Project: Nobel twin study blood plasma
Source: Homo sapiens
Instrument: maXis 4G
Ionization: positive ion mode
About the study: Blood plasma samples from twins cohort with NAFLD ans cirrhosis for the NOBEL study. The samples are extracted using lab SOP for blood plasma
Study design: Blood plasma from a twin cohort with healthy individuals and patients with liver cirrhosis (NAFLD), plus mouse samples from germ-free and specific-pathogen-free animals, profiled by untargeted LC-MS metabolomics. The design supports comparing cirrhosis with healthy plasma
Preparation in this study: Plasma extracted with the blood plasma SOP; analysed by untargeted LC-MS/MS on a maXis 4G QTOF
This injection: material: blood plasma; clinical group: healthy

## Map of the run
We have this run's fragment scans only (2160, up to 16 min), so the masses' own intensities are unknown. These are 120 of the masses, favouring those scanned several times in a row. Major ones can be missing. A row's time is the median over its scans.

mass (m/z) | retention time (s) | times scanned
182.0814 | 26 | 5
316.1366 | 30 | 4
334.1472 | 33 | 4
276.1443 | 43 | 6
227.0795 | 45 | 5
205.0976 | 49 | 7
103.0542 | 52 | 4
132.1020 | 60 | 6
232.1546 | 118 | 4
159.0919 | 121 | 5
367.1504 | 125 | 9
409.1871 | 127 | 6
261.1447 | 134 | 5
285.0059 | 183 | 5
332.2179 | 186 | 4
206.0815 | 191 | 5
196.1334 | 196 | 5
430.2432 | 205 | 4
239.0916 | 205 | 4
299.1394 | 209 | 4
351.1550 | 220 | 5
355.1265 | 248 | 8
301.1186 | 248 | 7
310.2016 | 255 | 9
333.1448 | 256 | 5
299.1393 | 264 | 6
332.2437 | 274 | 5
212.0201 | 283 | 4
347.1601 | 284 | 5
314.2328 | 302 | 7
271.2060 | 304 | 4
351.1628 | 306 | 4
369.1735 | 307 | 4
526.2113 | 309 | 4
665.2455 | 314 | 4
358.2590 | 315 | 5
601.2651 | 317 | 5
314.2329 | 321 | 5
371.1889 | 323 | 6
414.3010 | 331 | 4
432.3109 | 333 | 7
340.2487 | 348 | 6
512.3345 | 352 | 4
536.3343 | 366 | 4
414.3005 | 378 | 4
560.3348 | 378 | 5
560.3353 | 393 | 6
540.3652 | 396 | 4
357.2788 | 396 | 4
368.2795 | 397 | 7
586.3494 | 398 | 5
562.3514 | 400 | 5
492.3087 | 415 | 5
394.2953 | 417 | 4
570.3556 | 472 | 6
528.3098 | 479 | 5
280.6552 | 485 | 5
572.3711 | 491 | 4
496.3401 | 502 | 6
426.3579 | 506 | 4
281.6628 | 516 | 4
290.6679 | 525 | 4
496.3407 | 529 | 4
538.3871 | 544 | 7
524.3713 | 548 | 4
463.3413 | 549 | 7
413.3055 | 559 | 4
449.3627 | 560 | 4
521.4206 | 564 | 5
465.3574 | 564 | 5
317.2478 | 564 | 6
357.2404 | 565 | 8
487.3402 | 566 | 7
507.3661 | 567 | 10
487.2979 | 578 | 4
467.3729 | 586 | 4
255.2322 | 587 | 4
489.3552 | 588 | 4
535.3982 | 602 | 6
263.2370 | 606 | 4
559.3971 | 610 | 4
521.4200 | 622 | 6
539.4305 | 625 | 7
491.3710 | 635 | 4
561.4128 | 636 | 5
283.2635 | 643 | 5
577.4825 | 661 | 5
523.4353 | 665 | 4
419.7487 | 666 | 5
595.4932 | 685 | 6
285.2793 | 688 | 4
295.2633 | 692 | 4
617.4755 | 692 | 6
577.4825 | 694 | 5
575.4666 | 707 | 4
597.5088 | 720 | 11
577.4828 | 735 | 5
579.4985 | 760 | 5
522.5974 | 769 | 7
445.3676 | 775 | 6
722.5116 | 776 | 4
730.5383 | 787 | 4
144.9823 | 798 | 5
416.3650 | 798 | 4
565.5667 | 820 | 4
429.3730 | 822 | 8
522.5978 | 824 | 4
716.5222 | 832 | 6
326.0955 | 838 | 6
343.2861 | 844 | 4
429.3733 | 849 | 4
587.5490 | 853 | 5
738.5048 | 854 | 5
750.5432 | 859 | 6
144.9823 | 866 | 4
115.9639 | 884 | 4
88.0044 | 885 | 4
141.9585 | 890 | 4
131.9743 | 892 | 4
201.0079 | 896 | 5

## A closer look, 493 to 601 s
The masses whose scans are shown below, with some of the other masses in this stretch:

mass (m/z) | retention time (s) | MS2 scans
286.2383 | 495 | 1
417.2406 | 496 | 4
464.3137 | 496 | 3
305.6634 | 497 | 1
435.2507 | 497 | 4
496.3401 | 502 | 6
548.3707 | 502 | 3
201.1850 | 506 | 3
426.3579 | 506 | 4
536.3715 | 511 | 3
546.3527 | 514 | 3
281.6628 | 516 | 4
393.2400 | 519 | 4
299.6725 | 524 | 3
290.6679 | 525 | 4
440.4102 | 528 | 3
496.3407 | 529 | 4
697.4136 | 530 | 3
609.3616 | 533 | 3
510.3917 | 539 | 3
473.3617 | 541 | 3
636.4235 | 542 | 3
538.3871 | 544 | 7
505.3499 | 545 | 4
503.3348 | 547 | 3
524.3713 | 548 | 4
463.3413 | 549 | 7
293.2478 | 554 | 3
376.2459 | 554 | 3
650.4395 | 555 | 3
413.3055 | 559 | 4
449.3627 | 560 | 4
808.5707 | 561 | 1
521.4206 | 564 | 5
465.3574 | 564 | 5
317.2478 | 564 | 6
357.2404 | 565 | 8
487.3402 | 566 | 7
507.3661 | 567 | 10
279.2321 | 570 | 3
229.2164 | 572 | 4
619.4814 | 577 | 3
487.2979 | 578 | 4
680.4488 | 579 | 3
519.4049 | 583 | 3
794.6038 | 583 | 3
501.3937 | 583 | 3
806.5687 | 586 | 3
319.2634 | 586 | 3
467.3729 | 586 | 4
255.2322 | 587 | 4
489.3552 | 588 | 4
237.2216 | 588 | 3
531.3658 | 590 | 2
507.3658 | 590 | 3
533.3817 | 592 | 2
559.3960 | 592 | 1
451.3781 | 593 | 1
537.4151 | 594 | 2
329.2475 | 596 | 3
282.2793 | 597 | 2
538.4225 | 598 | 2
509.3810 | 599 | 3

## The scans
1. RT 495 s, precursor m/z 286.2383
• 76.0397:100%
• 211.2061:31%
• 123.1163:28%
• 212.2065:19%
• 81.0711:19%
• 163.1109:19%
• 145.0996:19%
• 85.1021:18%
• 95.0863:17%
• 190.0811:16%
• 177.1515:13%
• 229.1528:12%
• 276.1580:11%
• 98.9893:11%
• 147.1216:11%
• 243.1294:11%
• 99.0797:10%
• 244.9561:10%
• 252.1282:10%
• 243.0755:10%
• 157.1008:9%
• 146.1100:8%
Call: [M+H]+ of C16H31NO3; a weak lead is Gly-C14:0, CCCCCCCCCCCCCC(=O)NCC(=O)O or something close to it. (p = 0.56). Likely class: Carboxylic acids and derivatives.
Annotated peaks:
  211.2061 = C14H27O+ (C2H5NO2 lost)
  157.1008 = C12H13+
  123.1163 = C9H15+
  99.0797 = C6H11O+
  95.0863 = C7H11+
  85.1021 = C6H13+
  76.0397 = C2H6NO2+

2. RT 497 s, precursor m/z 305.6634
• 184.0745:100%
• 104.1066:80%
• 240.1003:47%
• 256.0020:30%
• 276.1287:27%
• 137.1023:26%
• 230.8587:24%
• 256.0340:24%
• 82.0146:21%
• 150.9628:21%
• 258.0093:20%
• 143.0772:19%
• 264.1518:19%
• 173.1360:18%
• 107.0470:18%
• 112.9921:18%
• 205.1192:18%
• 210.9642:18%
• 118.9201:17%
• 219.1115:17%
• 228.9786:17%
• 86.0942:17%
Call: Fragments with one fitting formula: 104.1066 C5H14NO+.

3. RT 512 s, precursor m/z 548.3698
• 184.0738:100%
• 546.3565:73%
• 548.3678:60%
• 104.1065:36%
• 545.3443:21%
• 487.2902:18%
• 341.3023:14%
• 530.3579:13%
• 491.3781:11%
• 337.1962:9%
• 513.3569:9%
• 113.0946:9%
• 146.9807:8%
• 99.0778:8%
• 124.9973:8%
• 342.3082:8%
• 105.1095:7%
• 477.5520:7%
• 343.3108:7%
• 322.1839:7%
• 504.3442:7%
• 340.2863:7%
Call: Likely the lipid LPC 20:2 (C28H54NO7P, [M+H]+).

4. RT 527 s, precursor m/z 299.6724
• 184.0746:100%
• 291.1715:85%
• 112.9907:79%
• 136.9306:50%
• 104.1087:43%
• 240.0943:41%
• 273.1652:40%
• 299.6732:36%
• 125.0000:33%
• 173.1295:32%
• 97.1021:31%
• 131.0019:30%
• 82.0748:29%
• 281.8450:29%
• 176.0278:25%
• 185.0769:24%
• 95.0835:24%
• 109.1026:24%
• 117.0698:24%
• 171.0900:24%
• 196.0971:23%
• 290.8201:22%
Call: Unassigned.

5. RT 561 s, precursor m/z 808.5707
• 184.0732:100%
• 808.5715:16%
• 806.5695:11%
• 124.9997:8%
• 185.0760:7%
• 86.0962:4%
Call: Ion C42H83NO11P+, likely [M+H]+ of C42H82NO11P; structure open. (p = 0.87). Likely class: Glycerophospholipids.
Annotated peaks:
  184.0732 = C5H15NO4P+
  124.9997 = C2H6O4P+
  86.0962 = C5H12N+

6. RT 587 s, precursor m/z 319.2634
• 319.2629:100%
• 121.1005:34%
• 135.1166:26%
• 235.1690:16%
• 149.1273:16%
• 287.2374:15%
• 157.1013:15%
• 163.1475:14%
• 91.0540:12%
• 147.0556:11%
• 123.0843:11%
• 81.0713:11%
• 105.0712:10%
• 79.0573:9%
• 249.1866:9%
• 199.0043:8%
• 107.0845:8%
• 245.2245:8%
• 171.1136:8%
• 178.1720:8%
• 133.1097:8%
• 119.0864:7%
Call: Ion formula C21H35O2+; adduct and structure open.

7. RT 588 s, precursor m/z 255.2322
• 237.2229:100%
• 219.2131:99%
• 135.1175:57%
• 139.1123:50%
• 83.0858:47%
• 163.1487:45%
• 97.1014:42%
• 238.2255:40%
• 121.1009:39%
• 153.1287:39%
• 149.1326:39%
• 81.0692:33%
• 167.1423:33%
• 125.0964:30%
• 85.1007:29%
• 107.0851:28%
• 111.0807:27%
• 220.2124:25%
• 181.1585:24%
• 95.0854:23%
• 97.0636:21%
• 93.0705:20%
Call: Ion formula C16H31O2+; adduct and structure open. (p = 1.00).
Annotated peaks:
  181.1585 = C12H21O+ (C4H10O lost)
  167.1423 = C11H19O+ (C5H12O lost)
  139.1123 = C9H15O+
  135.1175 = C10H15+
  125.0964 = C8H13O+
  121.1009 = C9H13+
  111.0807 = C7H11O+
  107.0851 = C8H11+
  97.1014 = C7H13+
  95.0854 = C7H11+
  93.0705 = C7H9+
  85.1007 = C6H13+
  83.0858 = C6H11+
  81.0692 = C6H9+

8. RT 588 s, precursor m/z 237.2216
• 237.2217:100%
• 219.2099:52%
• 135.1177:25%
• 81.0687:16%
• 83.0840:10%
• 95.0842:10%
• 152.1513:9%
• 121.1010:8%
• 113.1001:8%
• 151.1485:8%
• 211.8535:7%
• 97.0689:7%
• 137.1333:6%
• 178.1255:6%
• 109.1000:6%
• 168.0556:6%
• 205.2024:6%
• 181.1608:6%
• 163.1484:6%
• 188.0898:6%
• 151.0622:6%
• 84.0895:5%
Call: Ion formula C16H29O+; adduct and structure open.

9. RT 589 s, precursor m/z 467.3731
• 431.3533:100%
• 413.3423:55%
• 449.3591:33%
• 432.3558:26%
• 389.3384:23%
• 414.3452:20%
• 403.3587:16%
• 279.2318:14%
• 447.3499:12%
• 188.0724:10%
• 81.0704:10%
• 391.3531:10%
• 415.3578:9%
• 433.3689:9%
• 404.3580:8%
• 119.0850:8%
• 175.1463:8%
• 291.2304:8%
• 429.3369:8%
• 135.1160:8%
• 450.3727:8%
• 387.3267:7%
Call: Tentative composition C28H51O5+. (p = 0.87).
Annotated peaks:
  431.3533 = C28H47O3+ (2 H2O lost)
  413.3423 = C28H45O2+ (3 H2O lost)
  387.3267 = C26H43O2+
  279.2318 = C18H31O2+
  135.1160 = C10H15+
  119.0850 = C9H11+
  81.0704 = C6H9+

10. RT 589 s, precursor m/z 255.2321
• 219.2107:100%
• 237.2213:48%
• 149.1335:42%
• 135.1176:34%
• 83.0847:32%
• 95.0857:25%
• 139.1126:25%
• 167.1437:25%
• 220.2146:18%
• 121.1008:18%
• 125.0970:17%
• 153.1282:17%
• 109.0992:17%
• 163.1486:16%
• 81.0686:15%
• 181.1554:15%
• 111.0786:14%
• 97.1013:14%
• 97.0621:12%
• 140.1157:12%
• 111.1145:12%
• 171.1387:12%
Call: Ion formula C16H31O2+; adduct and structure open. This scan alone may not settle the call. (p = 0.98).
Annotated peaks:
  237.2213 = C16H29O+ (H2O lost)
  219.2107 = C16H27+ (2 H2O lost)
  171.1387 = C10H19O2+ (C6H12 lost)
  167.1437 = C11H19O+ (C5H12O lost)
  153.1282 = C10H17O+
  139.1126 = C9H15O+
  135.1176 = C10H15+
  125.0970 = C8H13O+
  121.1008 = C9H13+
  97.1013 = C7H13+
  95.0857 = C7H11+
  83.0847 = C6H11+

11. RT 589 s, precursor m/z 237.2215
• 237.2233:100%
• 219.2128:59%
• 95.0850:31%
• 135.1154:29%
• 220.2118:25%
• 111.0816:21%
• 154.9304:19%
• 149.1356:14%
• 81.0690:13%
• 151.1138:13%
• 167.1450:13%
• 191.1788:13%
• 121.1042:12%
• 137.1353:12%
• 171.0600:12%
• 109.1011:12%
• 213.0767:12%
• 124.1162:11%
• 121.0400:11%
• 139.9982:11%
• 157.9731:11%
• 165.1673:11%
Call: Losses from the precursor: C2H6O to 191.1788. Fragments with one fitting formula: 109.1011 C8H13+, 95.0850 C7H11+.

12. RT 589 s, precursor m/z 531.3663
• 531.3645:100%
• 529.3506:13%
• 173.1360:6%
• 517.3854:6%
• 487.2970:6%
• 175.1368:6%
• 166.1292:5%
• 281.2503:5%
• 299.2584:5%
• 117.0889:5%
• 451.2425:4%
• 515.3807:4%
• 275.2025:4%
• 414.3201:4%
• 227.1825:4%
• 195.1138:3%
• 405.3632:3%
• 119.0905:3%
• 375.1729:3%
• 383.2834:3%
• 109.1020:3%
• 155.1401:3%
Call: Tentative composition C30H52NaO6+. This scan alone may not settle the call.

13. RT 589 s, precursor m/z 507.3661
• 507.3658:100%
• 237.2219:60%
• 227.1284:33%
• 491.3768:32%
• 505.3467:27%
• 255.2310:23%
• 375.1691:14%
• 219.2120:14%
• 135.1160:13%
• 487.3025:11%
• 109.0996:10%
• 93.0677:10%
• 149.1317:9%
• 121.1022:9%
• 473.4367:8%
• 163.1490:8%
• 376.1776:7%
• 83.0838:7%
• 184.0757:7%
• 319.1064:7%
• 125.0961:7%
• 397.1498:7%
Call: Tentative composition C30H51O6+. This scan alone may not settle the call.

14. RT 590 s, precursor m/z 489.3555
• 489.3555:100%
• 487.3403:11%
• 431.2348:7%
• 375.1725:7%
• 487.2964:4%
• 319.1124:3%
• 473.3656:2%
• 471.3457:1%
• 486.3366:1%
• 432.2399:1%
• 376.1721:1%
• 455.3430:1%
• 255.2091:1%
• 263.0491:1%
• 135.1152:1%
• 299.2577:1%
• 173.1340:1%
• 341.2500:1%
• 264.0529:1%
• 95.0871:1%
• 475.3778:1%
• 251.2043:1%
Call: Tentative composition C28H50NaO5+. This scan alone may not settle the call.

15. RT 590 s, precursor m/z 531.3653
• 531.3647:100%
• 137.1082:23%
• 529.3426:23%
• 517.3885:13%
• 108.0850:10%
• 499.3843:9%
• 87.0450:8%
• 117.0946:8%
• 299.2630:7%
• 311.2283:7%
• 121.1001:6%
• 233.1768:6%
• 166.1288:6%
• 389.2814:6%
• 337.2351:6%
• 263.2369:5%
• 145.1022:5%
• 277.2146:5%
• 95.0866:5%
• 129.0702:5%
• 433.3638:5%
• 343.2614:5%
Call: Tentative composition C30H52NaO6+. This scan alone may not settle the call.

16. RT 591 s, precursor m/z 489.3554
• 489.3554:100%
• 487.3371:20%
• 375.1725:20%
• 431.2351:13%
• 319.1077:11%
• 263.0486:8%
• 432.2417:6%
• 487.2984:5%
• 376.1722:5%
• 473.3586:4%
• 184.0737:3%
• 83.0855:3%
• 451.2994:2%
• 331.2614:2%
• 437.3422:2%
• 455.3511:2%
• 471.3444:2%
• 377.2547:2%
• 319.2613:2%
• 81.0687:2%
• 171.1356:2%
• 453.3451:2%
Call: Tentative composition C28H50NaO5+. This scan alone may not settle the call.

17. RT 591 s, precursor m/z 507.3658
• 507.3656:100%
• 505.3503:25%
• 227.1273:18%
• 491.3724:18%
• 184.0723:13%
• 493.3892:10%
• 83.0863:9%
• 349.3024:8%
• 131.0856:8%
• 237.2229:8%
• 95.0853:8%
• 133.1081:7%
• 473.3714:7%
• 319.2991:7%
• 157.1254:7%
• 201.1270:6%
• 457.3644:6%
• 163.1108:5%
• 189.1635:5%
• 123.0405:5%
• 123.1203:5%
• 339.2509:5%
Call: Fragments with one fitting formula: 131.0856 C10H11+, 95.0853 C7H11+.

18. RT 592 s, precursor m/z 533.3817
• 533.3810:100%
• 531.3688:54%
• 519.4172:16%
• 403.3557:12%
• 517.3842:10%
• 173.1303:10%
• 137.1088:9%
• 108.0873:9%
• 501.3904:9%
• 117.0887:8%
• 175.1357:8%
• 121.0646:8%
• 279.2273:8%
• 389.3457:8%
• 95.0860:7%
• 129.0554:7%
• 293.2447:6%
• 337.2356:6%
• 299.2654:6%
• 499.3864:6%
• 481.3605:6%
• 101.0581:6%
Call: Fragments with one fitting formula: 121.0646 C8H9O+, 95.0860 C7H11+.

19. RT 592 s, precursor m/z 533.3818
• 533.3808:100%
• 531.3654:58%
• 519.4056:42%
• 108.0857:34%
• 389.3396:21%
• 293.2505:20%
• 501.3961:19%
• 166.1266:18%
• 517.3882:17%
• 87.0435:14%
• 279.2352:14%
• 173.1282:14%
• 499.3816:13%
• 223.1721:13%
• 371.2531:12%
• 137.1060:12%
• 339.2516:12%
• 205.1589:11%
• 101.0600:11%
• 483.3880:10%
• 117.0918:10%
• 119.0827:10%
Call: Fragments with one fitting formula: 173.1282 C8H17N2O2+, 101.0600 C5H9O2+, 87.0435 C4H7O2+.

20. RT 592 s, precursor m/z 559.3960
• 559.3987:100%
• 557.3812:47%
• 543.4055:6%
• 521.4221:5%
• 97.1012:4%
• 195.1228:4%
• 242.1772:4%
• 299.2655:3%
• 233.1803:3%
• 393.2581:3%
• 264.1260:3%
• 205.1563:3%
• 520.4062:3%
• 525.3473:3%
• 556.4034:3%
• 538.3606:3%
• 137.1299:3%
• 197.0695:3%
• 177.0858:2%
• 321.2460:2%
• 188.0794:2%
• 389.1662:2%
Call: Tentative composition C32H56NaO6+. This ion alone may not settle the call.

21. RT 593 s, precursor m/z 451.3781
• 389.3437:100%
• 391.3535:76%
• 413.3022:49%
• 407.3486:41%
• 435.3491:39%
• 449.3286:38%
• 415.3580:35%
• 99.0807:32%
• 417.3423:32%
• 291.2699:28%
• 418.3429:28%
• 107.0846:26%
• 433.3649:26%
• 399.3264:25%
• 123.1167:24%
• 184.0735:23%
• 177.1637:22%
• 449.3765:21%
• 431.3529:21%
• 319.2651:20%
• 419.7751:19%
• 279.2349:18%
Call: Losses from the precursor: 2 H2O to 415.3580. Fragments with one fitting formula: 123.1167 C9H15+, 99.0807 C6H11O+.

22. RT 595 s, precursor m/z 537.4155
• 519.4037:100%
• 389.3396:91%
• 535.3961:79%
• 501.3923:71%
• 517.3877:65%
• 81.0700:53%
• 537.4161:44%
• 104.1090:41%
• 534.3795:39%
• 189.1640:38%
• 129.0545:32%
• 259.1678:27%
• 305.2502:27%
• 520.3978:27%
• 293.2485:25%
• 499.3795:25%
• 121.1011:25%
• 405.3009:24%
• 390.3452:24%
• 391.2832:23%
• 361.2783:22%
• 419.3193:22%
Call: Tentative composition C32H57O6+.

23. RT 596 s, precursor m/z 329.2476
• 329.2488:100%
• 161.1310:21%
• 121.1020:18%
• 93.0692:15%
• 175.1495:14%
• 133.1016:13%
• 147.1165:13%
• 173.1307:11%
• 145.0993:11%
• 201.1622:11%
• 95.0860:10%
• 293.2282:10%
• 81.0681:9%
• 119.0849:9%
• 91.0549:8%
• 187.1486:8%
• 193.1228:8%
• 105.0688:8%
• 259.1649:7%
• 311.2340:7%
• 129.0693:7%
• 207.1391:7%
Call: Ion formula C22H33O2+; adduct and structure open.

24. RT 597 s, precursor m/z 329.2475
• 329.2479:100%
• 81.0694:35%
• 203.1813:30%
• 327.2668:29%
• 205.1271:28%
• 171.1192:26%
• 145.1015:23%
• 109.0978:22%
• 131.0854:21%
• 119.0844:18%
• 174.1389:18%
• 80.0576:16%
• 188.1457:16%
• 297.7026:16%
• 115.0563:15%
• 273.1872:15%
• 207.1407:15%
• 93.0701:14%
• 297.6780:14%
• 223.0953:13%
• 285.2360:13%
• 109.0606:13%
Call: Ion formula C22H33O2+; adduct and structure open. Some main peaks are unassigned, so the spectrum may be mixed.

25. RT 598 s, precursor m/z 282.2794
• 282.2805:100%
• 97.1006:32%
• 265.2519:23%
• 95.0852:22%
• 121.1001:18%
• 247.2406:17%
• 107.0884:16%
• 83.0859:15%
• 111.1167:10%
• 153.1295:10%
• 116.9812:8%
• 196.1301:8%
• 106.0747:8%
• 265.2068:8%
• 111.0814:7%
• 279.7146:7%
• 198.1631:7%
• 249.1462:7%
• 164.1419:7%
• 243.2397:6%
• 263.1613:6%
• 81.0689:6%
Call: Likely the lipid FA 18:1 amide (C18H35NO, [M+H]+).

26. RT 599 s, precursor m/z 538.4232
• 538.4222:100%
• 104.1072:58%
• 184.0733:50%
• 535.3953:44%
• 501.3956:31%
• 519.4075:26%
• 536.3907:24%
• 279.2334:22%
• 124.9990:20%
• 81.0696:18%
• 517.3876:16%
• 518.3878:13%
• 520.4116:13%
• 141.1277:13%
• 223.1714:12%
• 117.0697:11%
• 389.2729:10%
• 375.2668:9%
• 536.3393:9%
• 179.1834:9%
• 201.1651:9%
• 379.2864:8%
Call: Ion C28H61NO6P+, likely [M+H]+ of C28H60NO6P; structure open.

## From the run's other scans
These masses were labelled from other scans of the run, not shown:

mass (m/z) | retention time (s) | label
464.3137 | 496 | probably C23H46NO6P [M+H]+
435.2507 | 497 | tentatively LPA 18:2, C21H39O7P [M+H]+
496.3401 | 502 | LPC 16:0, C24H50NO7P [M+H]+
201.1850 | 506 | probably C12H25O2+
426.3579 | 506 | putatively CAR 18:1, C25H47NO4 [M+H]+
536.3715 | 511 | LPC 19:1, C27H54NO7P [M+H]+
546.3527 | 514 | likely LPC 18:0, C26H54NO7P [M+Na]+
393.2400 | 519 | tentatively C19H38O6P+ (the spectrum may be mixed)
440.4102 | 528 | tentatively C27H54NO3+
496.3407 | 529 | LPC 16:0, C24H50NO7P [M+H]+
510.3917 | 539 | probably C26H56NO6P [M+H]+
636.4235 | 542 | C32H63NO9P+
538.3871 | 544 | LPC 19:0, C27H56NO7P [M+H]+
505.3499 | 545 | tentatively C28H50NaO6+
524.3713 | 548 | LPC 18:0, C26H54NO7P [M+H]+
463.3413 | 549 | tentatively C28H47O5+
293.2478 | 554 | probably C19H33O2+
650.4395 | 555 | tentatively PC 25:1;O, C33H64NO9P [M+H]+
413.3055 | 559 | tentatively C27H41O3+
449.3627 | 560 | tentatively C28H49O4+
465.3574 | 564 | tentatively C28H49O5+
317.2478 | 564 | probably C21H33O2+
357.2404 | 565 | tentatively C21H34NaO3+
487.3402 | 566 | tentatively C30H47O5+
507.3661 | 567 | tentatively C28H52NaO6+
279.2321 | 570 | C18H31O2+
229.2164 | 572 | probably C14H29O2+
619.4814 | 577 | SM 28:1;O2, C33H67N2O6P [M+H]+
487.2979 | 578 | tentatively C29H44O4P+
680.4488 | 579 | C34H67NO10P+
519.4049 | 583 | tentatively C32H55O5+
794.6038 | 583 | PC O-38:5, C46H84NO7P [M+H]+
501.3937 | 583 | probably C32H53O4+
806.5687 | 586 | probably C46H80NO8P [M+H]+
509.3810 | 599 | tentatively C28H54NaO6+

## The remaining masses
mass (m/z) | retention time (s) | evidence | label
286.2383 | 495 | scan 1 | tentatively Gly-C14:0 or an isomer, C16H31NO3 [M+H]+
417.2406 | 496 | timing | probably [M+H-H2O]+ of the molecule that gives 435.2507 (tentatively LPA 18:2)
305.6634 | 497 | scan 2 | unknown
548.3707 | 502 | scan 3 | likely LPC 20:2, C28H54NO7P [M+H]+
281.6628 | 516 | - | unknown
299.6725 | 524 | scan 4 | unknown
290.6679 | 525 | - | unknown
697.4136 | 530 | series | probably a PEG-type polymer or detergent, one of a series with steps of C2H4O
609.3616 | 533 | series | probably a PEG-type polymer or detergent, one of a series with steps of C2H4O
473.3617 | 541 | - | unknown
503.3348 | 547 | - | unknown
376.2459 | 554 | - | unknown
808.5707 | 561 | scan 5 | probably C42H82NO11P [M+H]+
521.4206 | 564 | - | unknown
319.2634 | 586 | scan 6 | probably C21H35O2+
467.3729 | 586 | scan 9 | tentatively C28H51O5+
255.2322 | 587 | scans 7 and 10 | C16H31O2+
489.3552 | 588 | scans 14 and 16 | tentatively C28H50NaO5+
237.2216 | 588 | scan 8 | probably C16H29O+
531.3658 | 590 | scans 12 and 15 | tentatively C30H52NaO6+
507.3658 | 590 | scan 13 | tentatively C30H51O6+
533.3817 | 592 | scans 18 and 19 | unknown
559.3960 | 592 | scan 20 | tentatively C32H56NaO6+
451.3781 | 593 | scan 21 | unknown
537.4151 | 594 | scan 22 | tentatively C32H57O6+
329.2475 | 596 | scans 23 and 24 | probably C22H33O2+
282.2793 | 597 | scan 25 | likely FA 18:1 amide, C18H35NO [M+H]+, usually a lab contaminant
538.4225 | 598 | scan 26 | probably C28H60NO6P [M+H]+

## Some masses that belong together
- At 497 s, 2 masses probably come from one molecule, tentatively LPA 18:2 (C21H39O7P): 435.2507 [M+H]+ and 417.2406 [M+H-H2O]+.